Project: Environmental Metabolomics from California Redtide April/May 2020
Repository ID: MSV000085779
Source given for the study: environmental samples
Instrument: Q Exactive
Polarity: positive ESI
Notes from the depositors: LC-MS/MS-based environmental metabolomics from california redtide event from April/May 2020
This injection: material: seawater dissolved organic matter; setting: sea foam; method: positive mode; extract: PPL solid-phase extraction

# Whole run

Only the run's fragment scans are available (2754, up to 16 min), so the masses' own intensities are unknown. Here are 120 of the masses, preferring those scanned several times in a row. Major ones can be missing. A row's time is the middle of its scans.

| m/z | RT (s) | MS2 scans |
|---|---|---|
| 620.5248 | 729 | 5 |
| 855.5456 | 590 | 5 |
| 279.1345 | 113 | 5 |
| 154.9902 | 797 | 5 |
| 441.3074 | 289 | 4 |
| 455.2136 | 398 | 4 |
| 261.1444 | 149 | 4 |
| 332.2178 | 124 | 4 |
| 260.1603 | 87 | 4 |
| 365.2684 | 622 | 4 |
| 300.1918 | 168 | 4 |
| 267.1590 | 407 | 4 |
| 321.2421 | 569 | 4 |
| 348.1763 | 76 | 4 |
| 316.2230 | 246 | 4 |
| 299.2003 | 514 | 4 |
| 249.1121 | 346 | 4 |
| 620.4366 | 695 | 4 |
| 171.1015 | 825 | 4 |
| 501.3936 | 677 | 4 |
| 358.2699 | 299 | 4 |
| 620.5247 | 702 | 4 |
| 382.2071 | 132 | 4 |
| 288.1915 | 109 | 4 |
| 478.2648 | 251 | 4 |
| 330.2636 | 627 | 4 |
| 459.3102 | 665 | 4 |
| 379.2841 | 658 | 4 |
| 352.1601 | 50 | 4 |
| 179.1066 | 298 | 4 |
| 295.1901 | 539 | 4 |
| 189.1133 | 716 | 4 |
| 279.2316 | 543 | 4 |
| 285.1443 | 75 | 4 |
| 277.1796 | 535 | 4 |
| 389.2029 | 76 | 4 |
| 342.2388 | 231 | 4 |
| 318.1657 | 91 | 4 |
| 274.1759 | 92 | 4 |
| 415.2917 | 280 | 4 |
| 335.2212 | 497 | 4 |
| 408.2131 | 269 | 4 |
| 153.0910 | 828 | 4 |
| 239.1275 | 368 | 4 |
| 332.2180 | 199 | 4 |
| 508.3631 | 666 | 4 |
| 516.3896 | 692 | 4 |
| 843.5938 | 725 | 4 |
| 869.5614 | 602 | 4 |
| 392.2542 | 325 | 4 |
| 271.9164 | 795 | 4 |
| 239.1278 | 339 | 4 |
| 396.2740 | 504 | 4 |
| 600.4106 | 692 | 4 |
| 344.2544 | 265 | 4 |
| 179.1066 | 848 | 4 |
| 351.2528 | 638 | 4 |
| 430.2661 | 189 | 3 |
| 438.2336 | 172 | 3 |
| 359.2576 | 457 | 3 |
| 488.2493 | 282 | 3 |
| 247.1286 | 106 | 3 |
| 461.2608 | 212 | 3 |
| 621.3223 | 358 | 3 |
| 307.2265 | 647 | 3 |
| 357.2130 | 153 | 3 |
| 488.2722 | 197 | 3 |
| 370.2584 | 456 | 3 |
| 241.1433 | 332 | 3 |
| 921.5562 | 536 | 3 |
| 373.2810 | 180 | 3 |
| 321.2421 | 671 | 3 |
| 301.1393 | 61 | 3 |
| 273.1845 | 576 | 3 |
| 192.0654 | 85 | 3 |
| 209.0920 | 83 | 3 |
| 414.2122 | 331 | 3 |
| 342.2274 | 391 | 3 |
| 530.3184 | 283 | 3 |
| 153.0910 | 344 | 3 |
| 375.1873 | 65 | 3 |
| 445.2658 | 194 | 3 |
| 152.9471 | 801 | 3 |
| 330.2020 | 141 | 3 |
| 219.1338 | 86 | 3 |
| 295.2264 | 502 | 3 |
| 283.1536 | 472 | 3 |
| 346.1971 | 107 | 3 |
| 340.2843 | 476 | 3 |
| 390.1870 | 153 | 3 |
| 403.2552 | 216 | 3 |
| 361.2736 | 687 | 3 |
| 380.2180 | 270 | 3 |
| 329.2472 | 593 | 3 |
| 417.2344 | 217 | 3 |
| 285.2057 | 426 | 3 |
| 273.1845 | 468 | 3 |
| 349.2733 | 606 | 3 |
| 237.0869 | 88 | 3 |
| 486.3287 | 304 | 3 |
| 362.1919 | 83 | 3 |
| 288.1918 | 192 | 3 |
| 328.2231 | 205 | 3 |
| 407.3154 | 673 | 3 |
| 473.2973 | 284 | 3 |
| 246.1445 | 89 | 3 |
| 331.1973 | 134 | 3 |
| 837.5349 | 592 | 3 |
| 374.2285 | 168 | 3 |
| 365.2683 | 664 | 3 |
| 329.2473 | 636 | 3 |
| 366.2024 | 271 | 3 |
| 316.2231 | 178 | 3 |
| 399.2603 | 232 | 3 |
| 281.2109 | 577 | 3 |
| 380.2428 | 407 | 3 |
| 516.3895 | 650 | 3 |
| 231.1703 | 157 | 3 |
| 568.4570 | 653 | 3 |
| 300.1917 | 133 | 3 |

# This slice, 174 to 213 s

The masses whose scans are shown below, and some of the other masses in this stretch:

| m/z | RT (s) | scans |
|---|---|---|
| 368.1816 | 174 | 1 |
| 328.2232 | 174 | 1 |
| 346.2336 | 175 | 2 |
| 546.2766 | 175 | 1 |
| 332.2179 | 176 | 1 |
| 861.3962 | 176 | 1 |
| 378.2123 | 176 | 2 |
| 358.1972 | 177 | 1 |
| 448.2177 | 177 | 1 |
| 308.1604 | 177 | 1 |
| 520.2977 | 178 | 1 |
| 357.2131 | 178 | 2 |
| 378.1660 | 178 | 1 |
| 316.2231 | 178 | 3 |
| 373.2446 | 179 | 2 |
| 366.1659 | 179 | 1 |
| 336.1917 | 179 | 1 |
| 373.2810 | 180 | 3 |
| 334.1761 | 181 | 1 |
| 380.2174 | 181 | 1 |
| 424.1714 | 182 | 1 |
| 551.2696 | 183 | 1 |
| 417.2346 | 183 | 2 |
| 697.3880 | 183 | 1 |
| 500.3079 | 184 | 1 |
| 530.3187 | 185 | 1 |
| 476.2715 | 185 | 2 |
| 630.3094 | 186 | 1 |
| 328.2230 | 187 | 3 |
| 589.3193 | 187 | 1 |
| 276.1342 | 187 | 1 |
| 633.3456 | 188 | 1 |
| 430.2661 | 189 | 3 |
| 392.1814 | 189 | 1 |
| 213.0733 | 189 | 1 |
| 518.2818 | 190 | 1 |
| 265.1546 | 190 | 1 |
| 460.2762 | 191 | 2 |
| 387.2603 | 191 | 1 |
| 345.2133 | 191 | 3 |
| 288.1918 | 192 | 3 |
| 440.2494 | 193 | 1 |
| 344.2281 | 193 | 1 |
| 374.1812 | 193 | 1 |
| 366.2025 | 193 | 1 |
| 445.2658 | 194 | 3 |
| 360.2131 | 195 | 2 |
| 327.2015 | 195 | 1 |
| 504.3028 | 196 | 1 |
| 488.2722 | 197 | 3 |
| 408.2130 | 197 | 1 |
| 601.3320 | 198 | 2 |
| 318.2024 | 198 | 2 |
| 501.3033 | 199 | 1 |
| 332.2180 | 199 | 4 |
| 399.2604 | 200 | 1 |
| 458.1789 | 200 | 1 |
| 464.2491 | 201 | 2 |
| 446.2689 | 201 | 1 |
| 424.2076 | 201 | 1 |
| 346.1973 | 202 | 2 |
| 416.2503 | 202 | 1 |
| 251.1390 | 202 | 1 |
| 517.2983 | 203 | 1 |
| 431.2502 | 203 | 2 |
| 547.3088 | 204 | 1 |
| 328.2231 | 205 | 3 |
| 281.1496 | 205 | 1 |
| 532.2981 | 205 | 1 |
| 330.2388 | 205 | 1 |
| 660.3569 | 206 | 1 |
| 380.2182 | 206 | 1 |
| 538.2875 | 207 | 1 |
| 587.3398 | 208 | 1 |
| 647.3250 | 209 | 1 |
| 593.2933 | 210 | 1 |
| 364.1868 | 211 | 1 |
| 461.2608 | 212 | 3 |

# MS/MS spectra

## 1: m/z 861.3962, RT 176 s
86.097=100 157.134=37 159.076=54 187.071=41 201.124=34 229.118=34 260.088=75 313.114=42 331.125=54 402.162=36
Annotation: Small ions: 159.076 C6H11N2O3+, 157.134 C8H17N2O+, 86.097 C5H12N+. Often a marker: 86.097 (leucine or isoleucine immonium); isomers are possible. No formula scored well. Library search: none.

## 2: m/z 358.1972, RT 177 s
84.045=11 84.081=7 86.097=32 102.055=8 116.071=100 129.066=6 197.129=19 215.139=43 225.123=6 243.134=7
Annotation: [M+H]+ of C16H27N3O6; a weak lead is Glu-Ile-Pro, CCC(C)C(NC(=O)C(N)CCC(=O)O)C(=O)N1CCCC1C(=O)O or something close to it.
Peak assignments:
  84.045 = C4H6NO+
  84.081 = C5H10N+
  86.097 = C5H12N+
  102.055 = C4H8NO2+
  116.071 = C5H10NO2+
  129.066 = C5H9N2O2+
  197.129 = C10H17N2O2+
  215.139 = C10H19N2O3+
  225.123 = C11H17N2O3+
  243.134 = C11H19N2O4+
Candidates for C16H27N3O6 [M+H]+, with the chance of each:
  Glu-Ile-Pro, CCC(C)C(NC(=O)C(N)CCC(=O)O)C(=O)N1CCCC1C(=O)O (24%)
  Glu-Leu-Pro, CC(C)CC(NC(=O)C(N)CCC(=O)O)C(=O)N1CCCC1C(=O)O (11%)
  none of these (65%)

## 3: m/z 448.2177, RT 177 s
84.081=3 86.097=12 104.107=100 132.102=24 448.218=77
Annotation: Small ions: 132.102 C6H14NO2+, 104.107 C5H14NO+, 86.097 C5H12N+. Often a marker: 104.107 (choline); isomers are possible. No formula scored well. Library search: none.

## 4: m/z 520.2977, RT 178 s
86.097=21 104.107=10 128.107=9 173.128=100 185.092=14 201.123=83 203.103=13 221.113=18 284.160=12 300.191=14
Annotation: [M+H]+ of C22H41N5O9; a weak lead is CCC(C)C(NC(=O)C(NC(=O)C(N)C(C)O)C(C)C)C(=O)NC(CO)C(=O)NC(C(=O)O)C(C)O or something close to it. Class: Carboxylic acids and derivatives.
Peak assignments:
  86.097 = C5H12N+
  104.107 = C5H14NO+
  128.107 = C7H14NO+
  173.128 = C8H17N2O2+
  185.092 = C8H13N2O3+
  201.123 = C9H17N2O3+
  203.103 = C8H15N2O4+
  221.113 = C8H17N2O5+
  284.160 = C13H22N3O4+
  300.191 = C14H26N3O4+

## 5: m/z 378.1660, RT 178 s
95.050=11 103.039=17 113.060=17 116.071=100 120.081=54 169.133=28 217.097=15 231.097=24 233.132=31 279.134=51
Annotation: [M+H]+ of C18H23N3O6; a weak lead is Phe-Asp-Pro, NC(Cc1ccccc1)C(=O)NC(CC(=O)O)C(=O)N1CCCC1C(=O)O or something close to it.
Peak assignments:
  95.050 = C6H7O+
  103.039 = C4H7O3+
  113.060 = C6H9O2+
  116.071 = C5H10NO2+
  120.081 = C8H10N+
  169.133 = C9H17N2O+
  217.097 = C12H13N2O2+
  231.097 = C9H15N2O5+
  279.134 = C14H19N2O4+ loss of C4H5NO2

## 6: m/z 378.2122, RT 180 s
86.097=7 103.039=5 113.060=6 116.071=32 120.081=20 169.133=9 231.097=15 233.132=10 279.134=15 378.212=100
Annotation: Tentative composition C17H32NO8+. The call may need more than this one scan.
Peak assignments:
  103.039 = C4H7O3+
  113.060 = C6H9O2+
  378.212 = C17H32NO8+ precursor

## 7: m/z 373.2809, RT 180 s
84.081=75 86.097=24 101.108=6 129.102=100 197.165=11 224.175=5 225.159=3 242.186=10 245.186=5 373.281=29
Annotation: [M+H]+ of C18H36N4O4; a weak lead is Leu-Lys-Leu, CC(C)CC(N)C(=O)NC(CCCCN)C(=O)NC(CC(C)C)C(=O)O or something close to it. Class: Polypeptides.
Peak assignments:
  84.081 = C5H10N+
  86.097 = C5H12N+
  101.108 = C5H13N2+
  129.102 = C6H13N2O+
  197.165 = C11H21N2O+
  224.175 = C12H22N3O+
  242.186 = C12H24N3O2+
  245.186 = C12H25N2O3+
  373.281 = C18H37N4O4+ precursor

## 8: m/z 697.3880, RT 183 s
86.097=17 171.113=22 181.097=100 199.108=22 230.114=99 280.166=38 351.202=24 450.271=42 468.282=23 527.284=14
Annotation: Small ions: 171.113 C8H15N2O2+, 86.097 C5H12N+. Often a marker: 86.097 (leucine or isoleucine immonium); isomers are possible. No formula scored well. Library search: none.

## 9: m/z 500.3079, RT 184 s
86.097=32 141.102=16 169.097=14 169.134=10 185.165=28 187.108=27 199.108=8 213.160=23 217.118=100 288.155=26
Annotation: Small ions: 169.134 C9H17N2O+, 169.097 C8H13N2O2+, 141.102 C7H13N2O+, 86.097 C5H12N+. Often a marker: 86.097 (leucine or isoleucine immonium); isomers are possible. Candidate ion formulas, none certain: C23H42N5O7+, score 0.17. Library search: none.

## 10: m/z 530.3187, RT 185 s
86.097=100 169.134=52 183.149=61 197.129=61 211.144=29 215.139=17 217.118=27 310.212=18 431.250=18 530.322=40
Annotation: Small ions: 169.134 C9H17N2O+, 86.097 C5H12N+. Often a marker: 86.097 (leucine or isoleucine immonium); isomers are possible. No formula scored well. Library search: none.

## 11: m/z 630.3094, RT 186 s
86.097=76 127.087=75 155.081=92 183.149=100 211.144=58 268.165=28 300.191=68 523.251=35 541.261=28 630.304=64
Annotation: Small ions: 155.081 C7H11N2O2+, 127.087 C6H11N2O+, 86.097 C5H12N+. Often a marker: 86.097 (leucine or isoleucine immonium); isomers are possible. No formula scored well. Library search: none.

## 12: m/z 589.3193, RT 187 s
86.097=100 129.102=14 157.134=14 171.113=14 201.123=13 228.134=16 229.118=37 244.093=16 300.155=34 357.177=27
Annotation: Small ions: 171.113 C8H15N2O2+, 157.134 C8H17N2O+, 129.102 C6H13N2O+, 86.097 C5H12N+. Often a marker: 86.097 (leucine or isoleucine immonium); isomers are possible. Candidate ion formulas, none certain: C25H45N6O10+, score 0.25. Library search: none.

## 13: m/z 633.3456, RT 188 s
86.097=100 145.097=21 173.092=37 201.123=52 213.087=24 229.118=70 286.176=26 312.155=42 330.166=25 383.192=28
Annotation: Small ions: 173.092 C7H13N2O3+, 86.097 C5H12N+. Often a marker: 86.097 (leucine or isoleucine immonium); isomers are possible. No formula scored well. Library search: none.

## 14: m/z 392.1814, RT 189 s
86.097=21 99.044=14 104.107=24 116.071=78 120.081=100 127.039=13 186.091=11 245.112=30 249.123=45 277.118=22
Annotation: Candidate ion formulas, none certain: C19H26N3O6+, score 0.79. Top candidate: [M+H]+ of C19H25N3O6. Under C19H26N3O6+: assigned product ions: 277.118 C14H17N2O4+, 249.123 C13H17N2O3+, 186.091 C12H12NO+, 127.039 C6H7O3+, 120.081 C8H10N+, 116.071 C5H10NO2+, 104.107 C5H14NO+, 99.044 C5H7O2+, 86.097 C5H12N+. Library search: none.

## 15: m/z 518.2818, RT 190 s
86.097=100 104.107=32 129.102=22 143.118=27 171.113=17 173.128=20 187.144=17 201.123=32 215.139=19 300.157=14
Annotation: Likely formula C22H39N5O9 ([M+H]+, ion C22H40N5O9+). This scan alone may not settle the call.
Peak assignments:
  86.097 = C5H12N+
  104.107 = C5H14NO+
  129.102 = C6H13N2O+
  143.118 = C7H15N2O+
  171.113 = C8H15N2O2+
  173.128 = C8H17N2O2+
  187.144 = C9H19N2O2+
  201.123 = C9H17N2O3+
  215.139 = C10H19N2O3+
  300.157 = C15H24O6+•

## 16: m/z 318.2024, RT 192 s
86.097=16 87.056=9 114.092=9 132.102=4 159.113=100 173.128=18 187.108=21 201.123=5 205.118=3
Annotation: Likely formula C14H27N3O5 ([M+H]+, ion C14H28N3O5+).
Peak assignments:
  86.097 = C5H12N+
  87.056 = C3H7N2O+
  114.092 = C6H12NO+
  132.102 = C6H14NO2+
  159.113 = C7H15N2O2+
  173.128 = C8H17N2O2+
  187.108 = C8H15N2O3+
  201.123 = C9H17N2O3+
Candidates for C14H27N3O5 [M+H]+, with the chance of each:
  Ser-Val-Leu, CC(C)CC(NC(=O)C(NC(=O)C(N)CO)C(C)C)C(=O)O (25%)
  Ser-Val-Ile, CCC(C)C(NC(=O)C(NC(=O)C(N)CO)C(C)C)C(=O)O (12%)
  none of these (63%)

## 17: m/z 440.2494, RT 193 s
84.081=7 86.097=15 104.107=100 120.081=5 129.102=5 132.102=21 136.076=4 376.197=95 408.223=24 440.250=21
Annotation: Tentative composition C20H34N5O6+. The call may need more than this one scan.
Peak assignments:
  84.081 = C5H10N+
  86.097 = C5H12N+
  104.107 = C5H14NO+
  120.081 = C8H10N+
  129.102 = C6H13N2O+
  132.102 = C6H14NO2+
  136.076 = C8H10NO+
  440.250 = C20H34N5O6+ precursor

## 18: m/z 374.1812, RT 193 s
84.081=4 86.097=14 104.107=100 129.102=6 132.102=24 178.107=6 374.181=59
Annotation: Small ions: 132.102 C6H14NO2+, 104.107 C5H14NO+, 86.097 C5H12N+. Often a marker: 104.107 (choline); isomers are possible. Candidate ion formulas, none certain: C17H28NO8+, score 0.63. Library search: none.

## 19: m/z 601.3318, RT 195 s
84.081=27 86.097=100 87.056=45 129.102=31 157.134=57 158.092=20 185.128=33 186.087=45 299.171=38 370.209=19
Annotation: Small ions: 158.092 C6H12N3O2+, 157.134 C8H17N2O+, 129.102 C6H13N2O+, 87.056 C3H7N2O+, 86.097 C5H12N+, 84.081 C5H10N+. Often a marker: 86.097 (leucine or isoleucine immonium), 84.081 (lysine or pipecolate immonium); isomers are possible. Candidate ion formulas, none certain: C28H46N6NaO7+, score 0.13. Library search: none.

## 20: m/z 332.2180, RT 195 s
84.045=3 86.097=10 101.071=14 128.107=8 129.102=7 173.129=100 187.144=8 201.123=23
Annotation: Likely formula C15H29N3O5 ([M+H]+, ion C15H30N3O5+).
Peak assignments:
  86.097 = C5H12N+
  101.071 = C4H9N2O+
  128.107 = C7H14NO+
  129.102 = C6H13N2O+
  173.129 = C8H17N2O2+
  187.144 = C9H19N2O2+
  201.123 = C9H17N2O3+
Candidates for C15H29N3O5 [M+H]+, with the chance of each:
  Thr-Val-Leu, CC(C)CC(NC(=O)C(NC(=O)C(N)C(C)O)C(C)C)C(=O)O (21%)
  Thr-Val-Ile, CCC(C)C(NC(=O)C(NC(=O)C(N)C(C)O)C(C)C)C(=O)O (9%)
  none of these (70%)

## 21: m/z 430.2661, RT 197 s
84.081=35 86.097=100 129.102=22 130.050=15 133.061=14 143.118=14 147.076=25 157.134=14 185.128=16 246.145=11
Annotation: Likely formula C19H35N5O6 ([M+H]+, ion C19H36N5O6+).
Peak assignments:
  84.081 = C5H10N+
  86.097 = C5H12N+
  129.102 = C6H13N2O+
  130.050 = C5H8NO3+
  133.061 = C4H9N2O3+
  143.118 = C7H15N2O+
  147.076 = C5H11N2O3+
  157.134 = C8H17N2O+
  185.128 = C9H17N2O2+
  246.145 = C10H20N3O4+

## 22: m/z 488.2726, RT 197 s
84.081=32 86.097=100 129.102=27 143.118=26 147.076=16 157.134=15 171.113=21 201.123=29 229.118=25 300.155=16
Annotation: Likely formula C21H37N5O8 ([M+H]+, ion C21H38N5O8+).
Peak assignments:
  84.081 = C5H10N+
  86.097 = C5H12N+
  129.102 = C6H13N2O+
  143.118 = C7H15N2O+
  147.076 = C5H11N2O3+
  157.134 = C8H17N2O+
  171.113 = C8H15N2O2+
  201.123 = C9H17N2O3+
  229.118 = C10H17N2O4+
  300.155 = C13H22N3O5+

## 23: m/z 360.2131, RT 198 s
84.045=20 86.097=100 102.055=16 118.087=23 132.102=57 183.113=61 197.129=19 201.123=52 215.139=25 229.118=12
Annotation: [M+H]+ of C16H29N3O6; a weak lead is Glu-Val-Ile, CCC(C)C(NC(=O)C(NC(=O)C(N)CCC(=O)O)C(C)C)C(=O)O or something close to it.
Peak assignments:
  84.045 = C4H6NO+
  86.097 = C5H12N+
  102.055 = C4H8NO2+
  118.087 = C5H12NO2+
  132.102 = C6H14NO2+
  183.113 = C9H15N2O2+
  197.129 = C10H17N2O2+
  201.123 = C9H17N2O3+
  215.139 = C10H19N2O3+
  229.118 = C10H17N2O4+
Candidates for C16H29N3O6 [M+H]+, with the chance of each:
  Glu-Val-Ile, CCC(C)C(NC(=O)C(NC(=O)C(N)CCC(=O)O)C(C)C)C(=O)O (25%)
  Glu-Val-Leu, CC(C)CC(NC(=O)C(NC(=O)C(N)CCC(=O)O)C(C)C)C(=O)O (13%)
  none of these (62%)

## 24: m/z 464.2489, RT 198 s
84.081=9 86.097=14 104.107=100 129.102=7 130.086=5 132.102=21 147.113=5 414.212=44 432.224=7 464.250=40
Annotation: Small ions: 147.113 C6H15N2O2+, 132.102 C6H14NO2+, 129.102 C6H13N2O+, 104.107 C5H14NO+, 86.097 C5H12N+, 84.081 C5H10N+. Often a marker: 104.107 (choline); isomers are possible. No formula scored well. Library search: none.

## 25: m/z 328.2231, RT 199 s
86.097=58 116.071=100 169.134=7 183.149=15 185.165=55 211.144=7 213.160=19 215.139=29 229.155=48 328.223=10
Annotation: Likely formula C16H29N3O4 ([M+H]+, ion C16H30N3O4+).
Peak assignments:
  86.097 = C5H12N+
  116.071 = C5H10NO2+
  169.134 = C9H17N2O+
  183.149 = C10H19N2O+
  185.165 = C10H21N2O+
  211.144 = C11H19N2O2+
  213.160 = C11H21N2O2+
  215.139 = C10H19N2O3+
  229.155 = C11H21N2O3+ loss of C5H9NO
  328.223 = C16H30N3O4+ precursor

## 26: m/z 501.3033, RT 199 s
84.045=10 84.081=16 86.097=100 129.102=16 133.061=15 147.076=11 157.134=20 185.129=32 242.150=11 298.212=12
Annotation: Tentative composition C22H41N6O7+. This ion alone may not settle the call.
Peak assignments:
  84.045 = C4H6NO+
  84.081 = C5H10N+
  86.097 = C5H12N+
  129.102 = C6H13N2O+
  133.061 = C4H9N2O3+
  147.076 = C5H11N2O3+
  157.134 = C8H17N2O+
  185.129 = C9H17N2O2+
  242.150 = C11H20N3O3+
  298.212 = C15H28N3O3+

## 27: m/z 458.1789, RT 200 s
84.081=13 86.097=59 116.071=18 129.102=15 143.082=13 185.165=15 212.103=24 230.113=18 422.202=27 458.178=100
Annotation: Small ions: 143.082 C6H11N2O2+, 129.102 C6H13N2O+, 116.071 C5H10NO2+, 86.097 C5H12N+, 84.081 C5H10N+. Often a marker: 86.097 (leucine or isoleucine immonium), 84.081 (lysine or pipecolate immonium); isomers are possible. No formula scored well. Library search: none.

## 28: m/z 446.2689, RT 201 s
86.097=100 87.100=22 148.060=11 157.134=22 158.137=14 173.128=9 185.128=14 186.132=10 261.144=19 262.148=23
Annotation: Likely formula C20H36N4O7 ([M+H]+, ion C20H37N4O7+). The selected precursor is its M+1 isotope peak.

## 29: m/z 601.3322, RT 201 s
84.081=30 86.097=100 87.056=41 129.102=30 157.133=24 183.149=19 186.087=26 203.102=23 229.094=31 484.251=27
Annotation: Small ions: 157.133 C8H17N2O+, 129.102 C6H13N2O+, 87.056 C3H7N2O+, 86.097 C5H12N+, 84.081 C5H10N+. Often a marker: 84.081 (lysine or pipecolate immonium); isomers are possible. No formula scored well. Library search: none.

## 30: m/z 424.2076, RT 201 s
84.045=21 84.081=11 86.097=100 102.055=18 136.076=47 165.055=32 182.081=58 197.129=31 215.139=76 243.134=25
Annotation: [M+H]+ of C20H29N3O7; a weak lead is Ile-Glu-Tyr, CCC(C)C(N)C(=O)NC(CCC(=O)O)C(=O)NC(Cc1ccc(O)cc1)C(=O)O or something close to it. Class: Polypeptides.
Peak assignments:
  84.045 = C4H6NO+
  84.081 = C5H10N+
  86.097 = C5H12N+
  102.055 = C4H8NO2+
  136.076 = C8H10NO+
  165.055 = C9H9O3+
  182.081 = C9H12NO3+
  197.129 = C10H17N2O2+
  215.139 = C10H19N2O3+
  243.134 = C11H19N2O4+
Candidates for C20H29N3O7 [M+H]+, with the chance of each:
  Ile-Glu-Tyr, CCC(C)C(N)C(=O)NC(CCC(=O)O)C(=O)NC(Cc1ccc(O)cc1)C(=O)O (18%)
  Leu-Glu-Tyr, CC(C)CC(N)C(=O)NC(CCC(=O)O)C(=O)NC(Cc1ccc(O)cc1)C(=O)O (6%)
  none of these (76%)

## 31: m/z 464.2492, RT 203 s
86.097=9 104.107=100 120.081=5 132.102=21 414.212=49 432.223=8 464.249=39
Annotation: Candidate ion formulas, none certain: C21H38NO10+, score 0.86. Under C21H38NO10+: fragments: 432.223 C20H34NO9+, 414.212 C20H32NO8+. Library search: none.

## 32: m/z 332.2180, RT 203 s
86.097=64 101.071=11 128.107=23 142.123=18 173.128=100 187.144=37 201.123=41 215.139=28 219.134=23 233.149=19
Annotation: Likely formula C15H29N3O5 ([M+H]+, ion C15H30N3O5+).
Peak assignments:
  86.097 = C5H12N+
  101.071 = C4H9N2O+
  128.107 = C7H14NO+
  142.123 = C8H16NO+
  173.128 = C8H17N2O2+
  187.144 = C9H19N2O2+
  201.123 = C9H17N2O3+
  215.139 = C10H19N2O3+
  219.134 = C9H19N2O4+
  233.149 = C10H21N2O4+ loss of C5H9NO
Candidates for C15H29N3O5 [M+H]+, with the chance of each:
  Thr-Val-Leu, CC(C)CC(NC(=O)C(NC(=O)C(N)C(C)O)C(C)C)C(=O)O (20%)
  Thr-Val-Ile, CCC(C)C(NC(=O)C(NC(=O)C(N)C(C)O)C(C)C)C(=O)O (14%)
  none of these (66%)

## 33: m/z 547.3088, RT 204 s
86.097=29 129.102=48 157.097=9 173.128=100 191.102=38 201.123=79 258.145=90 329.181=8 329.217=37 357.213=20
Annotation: Small ions: 173.128 C8H17N2O2+, 157.097 C7H13N2O2+, 129.102 C6H13N2O+, 86.097 C5H12N+. Often a marker: 86.097 (leucine or isoleucine immonium); isomers are possible. Candidate ion formulas, none certain: C23H43N6O9+, score 0.09. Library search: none.

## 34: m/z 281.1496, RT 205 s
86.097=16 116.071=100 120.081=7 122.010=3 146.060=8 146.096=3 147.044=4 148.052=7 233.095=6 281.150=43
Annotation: Likely formula C14H20N2O4 ([M+H]+, ion C14H21N2O4+). This scan alone may not settle the call.
Peak assignments:
  86.097 = C5H12N+
  116.071 = C5H10NO2+
  120.081 = C8H10N+
  146.060 = C9H8NO+
  147.044 = C9H7O2+
  281.150 = C14H21N2O4+ precursor
Candidates for C14H20N2O4 [M+H]+, with the chance of each:
  COC(=O)C(Cc1ccccc1)NC(=O)C(N)C(C)O (in silico) (17%)
  none of these (83%)

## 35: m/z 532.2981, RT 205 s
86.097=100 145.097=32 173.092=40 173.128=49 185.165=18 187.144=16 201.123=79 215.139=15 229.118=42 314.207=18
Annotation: Tentative composition C23H42N5O9+. This scan alone may not settle the call.
Peak assignments:
  86.097 = C5H12N+
  173.092 = C7H13N2O3+
  173.128 = C8H17N2O2+
  185.165 = C10H21N2O+
  187.144 = C9H19N2O2+
  201.123 = C9H17N2O3+
  215.139 = C10H19N2O3+
  229.118 = C10H17N2O4+
  314.207 = C15H28N3O4+

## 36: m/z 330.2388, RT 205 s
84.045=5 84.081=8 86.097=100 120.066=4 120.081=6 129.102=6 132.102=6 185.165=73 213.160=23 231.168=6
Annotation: [M+H]+ of C16H31N3O4; a weak lead is Ile-Val-Val, CCC(C)C(N)C(=O)NC(C(=O)NC(C(=O)O)C(C)C)C(C)C or something close to it.
Peak assignments:
  84.045 = C4H6NO+
  84.081 = C5H10N+
  86.097 = C5H12N+
  120.081 = C8H10N+
  129.102 = C6H13N2O+
  132.102 = C6H14NO2+
  185.165 = C10H21N2O+
  213.160 = C11H21N2O2+
Candidates for C16H31N3O4 [M+H]+, with the chance of each:
  Ile-Val-Val, CCC(C)C(N)C(=O)NC(C(=O)NC(C(=O)O)C(C)C)C(C)C (22%)
  Leu-Val-Val, CC(C)CC(N)C(=O)NC(C(=O)NC(C(=O)O)C(C)C)C(C)C (19%)
  Val-Leu-Val, CC(C)CC(NC(=O)C(N)C(C)C)C(=O)NC(C(=O)O)C(C)C (3%)
  none of these (56%)

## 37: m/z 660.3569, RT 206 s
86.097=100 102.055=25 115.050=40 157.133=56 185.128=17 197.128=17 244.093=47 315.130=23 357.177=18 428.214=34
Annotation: Tentative composition C28H50N7O11+. The call may need more than this one scan.
Peak assignments:
  86.097 = C5H12N+
  102.055 = C4H8NO2+
  115.050 = C4H7N2O2+
  157.133 = C8H17N2O+
  185.128 = C9H17N2O2+
  197.128 = C10H17N2O2+
  244.093 = C9H14N3O5+

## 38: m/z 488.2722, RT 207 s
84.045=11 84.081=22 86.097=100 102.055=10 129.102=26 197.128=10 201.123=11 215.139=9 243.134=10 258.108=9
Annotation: Likely formula C21H37N5O8 ([M+H]+, ion C21H38N5O8+).
Peak assignments:
  84.045 = C4H6NO+
  84.081 = C5H10N+
  86.097 = C5H12N+
  102.055 = C4H8NO2+
  129.102 = C6H13N2O+
  197.128 = C10H17N2O2+
  201.123 = C9H17N2O3+
  215.139 = C10H19N2O3+
  243.134 = C11H19N2O4+
  258.108 = C10H16N3O5+

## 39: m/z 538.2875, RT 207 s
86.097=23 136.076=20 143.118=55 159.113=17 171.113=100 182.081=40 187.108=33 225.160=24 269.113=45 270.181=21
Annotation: Small ions: 171.113 C8H15N2O2+, 159.113 C7H15N2O2+, 143.118 C7H15N2O+, 136.076 C8H10NO+, 86.097 C5H12N+. Often a marker: 136.076 (tyrosine immonium), 86.097 (leucine or isoleucine immonium); isomers are possible. Candidate ion formulas, none certain: C25H40N5O8+, score 0.18. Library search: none.

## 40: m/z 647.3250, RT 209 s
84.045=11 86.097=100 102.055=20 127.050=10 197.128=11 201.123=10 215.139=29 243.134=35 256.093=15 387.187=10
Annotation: Small ions: 127.050 C5H7N2O2+, 102.055 C4H8NO2+, 86.097 C5H12N+, 84.045 C4H6NO+. Often a marker: 86.097 (leucine or isoleucine immonium); isomers are possible. No formula scored well. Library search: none.

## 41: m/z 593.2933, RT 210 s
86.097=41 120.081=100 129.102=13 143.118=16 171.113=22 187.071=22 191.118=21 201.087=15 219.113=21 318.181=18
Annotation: Small ions: 171.113 C8H15N2O2+, 143.118 C7H15N2O+, 129.102 C6H13N2O+, 120.081 C8H10N+, 86.097 C5H12N+. Often a marker: 120.081 (phenylalanine immonium), 86.097 (leucine or isoleucine immonium); isomers are possible. No formula scored well. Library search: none.

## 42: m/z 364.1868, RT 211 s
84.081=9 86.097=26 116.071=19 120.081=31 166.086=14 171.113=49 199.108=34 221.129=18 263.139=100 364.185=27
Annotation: [M+H]+ of C18H25N3O5; probably Thr-Pro-Phe, CC(O)C(N)C(=O)N1CCCC1C(=O)NC(Cc1ccccc1)C(=O)O or a near isomer.
Peak assignments:
  84.081 = C5H10N+
  86.097 = C5H12N+
  116.071 = C5H10NO2+
  120.081 = C8H10N+
  166.086 = C9H12NO2+
  171.113 = C8H15N2O2+
  199.108 = C9H15N2O3+
  221.129 = C12H17N2O2+
  263.139 = C14H19N2O3+
  364.185 = C18H26N3O5+ precursor

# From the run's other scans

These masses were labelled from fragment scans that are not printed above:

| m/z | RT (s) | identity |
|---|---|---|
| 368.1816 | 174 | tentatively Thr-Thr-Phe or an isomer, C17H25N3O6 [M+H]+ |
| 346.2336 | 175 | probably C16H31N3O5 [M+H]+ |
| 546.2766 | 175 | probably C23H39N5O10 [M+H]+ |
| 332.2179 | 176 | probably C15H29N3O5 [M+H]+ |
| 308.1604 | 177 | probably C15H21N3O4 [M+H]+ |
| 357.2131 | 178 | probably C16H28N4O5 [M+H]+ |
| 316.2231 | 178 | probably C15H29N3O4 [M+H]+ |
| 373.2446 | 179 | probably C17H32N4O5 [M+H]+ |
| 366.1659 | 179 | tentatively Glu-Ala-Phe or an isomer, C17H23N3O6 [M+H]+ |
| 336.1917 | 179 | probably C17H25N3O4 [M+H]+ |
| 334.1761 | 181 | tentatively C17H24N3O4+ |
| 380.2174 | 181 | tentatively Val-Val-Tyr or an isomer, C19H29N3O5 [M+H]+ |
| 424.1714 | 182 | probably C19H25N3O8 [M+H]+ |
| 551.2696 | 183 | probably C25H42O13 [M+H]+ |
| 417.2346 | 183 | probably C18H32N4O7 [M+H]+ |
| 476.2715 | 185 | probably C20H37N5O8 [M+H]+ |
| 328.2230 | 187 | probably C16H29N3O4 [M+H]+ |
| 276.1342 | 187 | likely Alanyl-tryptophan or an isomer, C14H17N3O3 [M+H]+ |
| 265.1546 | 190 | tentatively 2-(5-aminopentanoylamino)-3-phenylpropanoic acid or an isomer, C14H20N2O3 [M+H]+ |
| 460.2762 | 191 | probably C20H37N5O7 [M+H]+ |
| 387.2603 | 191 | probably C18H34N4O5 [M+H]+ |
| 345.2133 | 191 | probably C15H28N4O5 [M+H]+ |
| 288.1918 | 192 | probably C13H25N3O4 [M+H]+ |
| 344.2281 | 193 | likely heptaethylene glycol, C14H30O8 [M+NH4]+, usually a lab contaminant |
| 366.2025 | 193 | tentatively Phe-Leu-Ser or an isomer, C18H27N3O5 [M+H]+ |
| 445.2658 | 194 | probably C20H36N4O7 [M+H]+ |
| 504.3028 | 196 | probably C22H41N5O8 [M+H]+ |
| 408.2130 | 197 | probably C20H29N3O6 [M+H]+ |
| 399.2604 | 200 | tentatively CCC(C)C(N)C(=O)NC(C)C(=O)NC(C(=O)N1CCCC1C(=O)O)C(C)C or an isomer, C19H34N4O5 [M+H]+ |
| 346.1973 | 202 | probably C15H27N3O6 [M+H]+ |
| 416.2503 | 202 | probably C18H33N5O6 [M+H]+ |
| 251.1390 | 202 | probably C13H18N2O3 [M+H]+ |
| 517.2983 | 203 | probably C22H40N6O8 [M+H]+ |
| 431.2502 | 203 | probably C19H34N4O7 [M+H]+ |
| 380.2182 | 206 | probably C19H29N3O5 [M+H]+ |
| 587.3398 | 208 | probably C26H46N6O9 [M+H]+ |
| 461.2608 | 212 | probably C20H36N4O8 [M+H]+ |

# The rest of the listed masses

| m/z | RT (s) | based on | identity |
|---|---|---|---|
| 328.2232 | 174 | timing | probably [M+H-H2O]+ of the molecule that gives 346.2336 (C16H31N3O5) |
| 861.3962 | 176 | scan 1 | unassigned |
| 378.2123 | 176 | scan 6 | tentatively C17H32NO8+ |
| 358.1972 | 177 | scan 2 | tentatively Glu-Ile-Pro or an isomer, C16H27N3O6 [M+H]+ |
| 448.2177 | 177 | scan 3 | unassigned |
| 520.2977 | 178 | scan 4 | tentatively CCC(C)C(NC(=O)C(NC(=O)C(N)C(C)O)C(C)C)C(=O)NC(CO)C(=O)NC(C(=O)O)C(C)O or an isomer, C22H41N5O9 [M+H]+ |
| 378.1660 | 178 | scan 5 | tentatively Phe-Asp-Pro or an isomer, C18H23N3O6 [M+H]+ |
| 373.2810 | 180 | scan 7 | tentatively Leu-Lys-Leu or an isomer, C18H36N4O4 [M+H]+ |
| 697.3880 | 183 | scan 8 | unassigned |
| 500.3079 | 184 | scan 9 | unassigned |
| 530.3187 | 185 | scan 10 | unassigned |
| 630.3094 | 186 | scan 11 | unassigned |
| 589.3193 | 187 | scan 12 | unassigned |
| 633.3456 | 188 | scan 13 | unassigned |
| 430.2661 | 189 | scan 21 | probably C19H35N5O6 [M+H]+ |
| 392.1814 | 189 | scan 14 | unassigned |
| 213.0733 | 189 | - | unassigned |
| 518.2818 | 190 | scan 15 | probably C22H39N5O9 [M+H]+ |
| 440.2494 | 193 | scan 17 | tentatively C20H34N5O6+ |
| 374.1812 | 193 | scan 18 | unassigned |
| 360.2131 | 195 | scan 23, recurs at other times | tentatively Glu-Val-Ile or an isomer, C16H29N3O6 [M+H]+ (perhaps background, or a peak's tail) |
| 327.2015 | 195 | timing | probably [M+H]+ of the molecule that gives 344.2281 (likely heptaethylene glycol), usually a lab contaminant |
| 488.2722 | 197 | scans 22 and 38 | probably C21H37N5O8 [M+H]+ |
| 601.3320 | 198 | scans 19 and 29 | unassigned |
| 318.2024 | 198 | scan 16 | probably C14H27N3O5 [M+H]+ |
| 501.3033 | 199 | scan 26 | tentatively C22H41N6O7+ |
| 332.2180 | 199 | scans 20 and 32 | probably C15H29N3O5 [M+H]+ |
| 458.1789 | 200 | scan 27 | unassigned |
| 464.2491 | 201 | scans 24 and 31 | unassigned |
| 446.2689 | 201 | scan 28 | perhaps an isotope peak of C20H37N4O7+ |
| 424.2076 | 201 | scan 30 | tentatively Ile-Glu-Tyr or an isomer, C20H29N3O7 [M+H]+ |
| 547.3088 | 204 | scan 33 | unassigned |
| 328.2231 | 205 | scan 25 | probably C16H29N3O4 [M+H]+ |
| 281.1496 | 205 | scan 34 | probably C14H20N2O4 [M+H]+ |
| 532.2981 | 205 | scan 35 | tentatively C23H42N5O9+ |
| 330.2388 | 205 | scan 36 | tentatively Ile-Val-Val or an isomer, C16H31N3O4 [M+H]+ |
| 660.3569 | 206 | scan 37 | tentatively C28H50N7O11+ |
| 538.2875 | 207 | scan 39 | unassigned |
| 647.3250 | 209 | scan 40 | unassigned |
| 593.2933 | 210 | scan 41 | unassigned |
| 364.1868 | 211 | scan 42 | likely Thr-Pro-Phe or an isomer, C18H25N3O5 [M+H]+ |

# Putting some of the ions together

- At 175 s, 2 masses probably come from one molecule, C16H31N3O5: 346.2336 [M+H]+ and 328.2232 [M+H-H2O]+.
- At 193 s, 2 masses probably come from one molecule, likely heptaethylene glycol (C14H30O8), usually a lab contaminant: 344.2281 [M+NH4]+ and 327.2015 [M+H]+.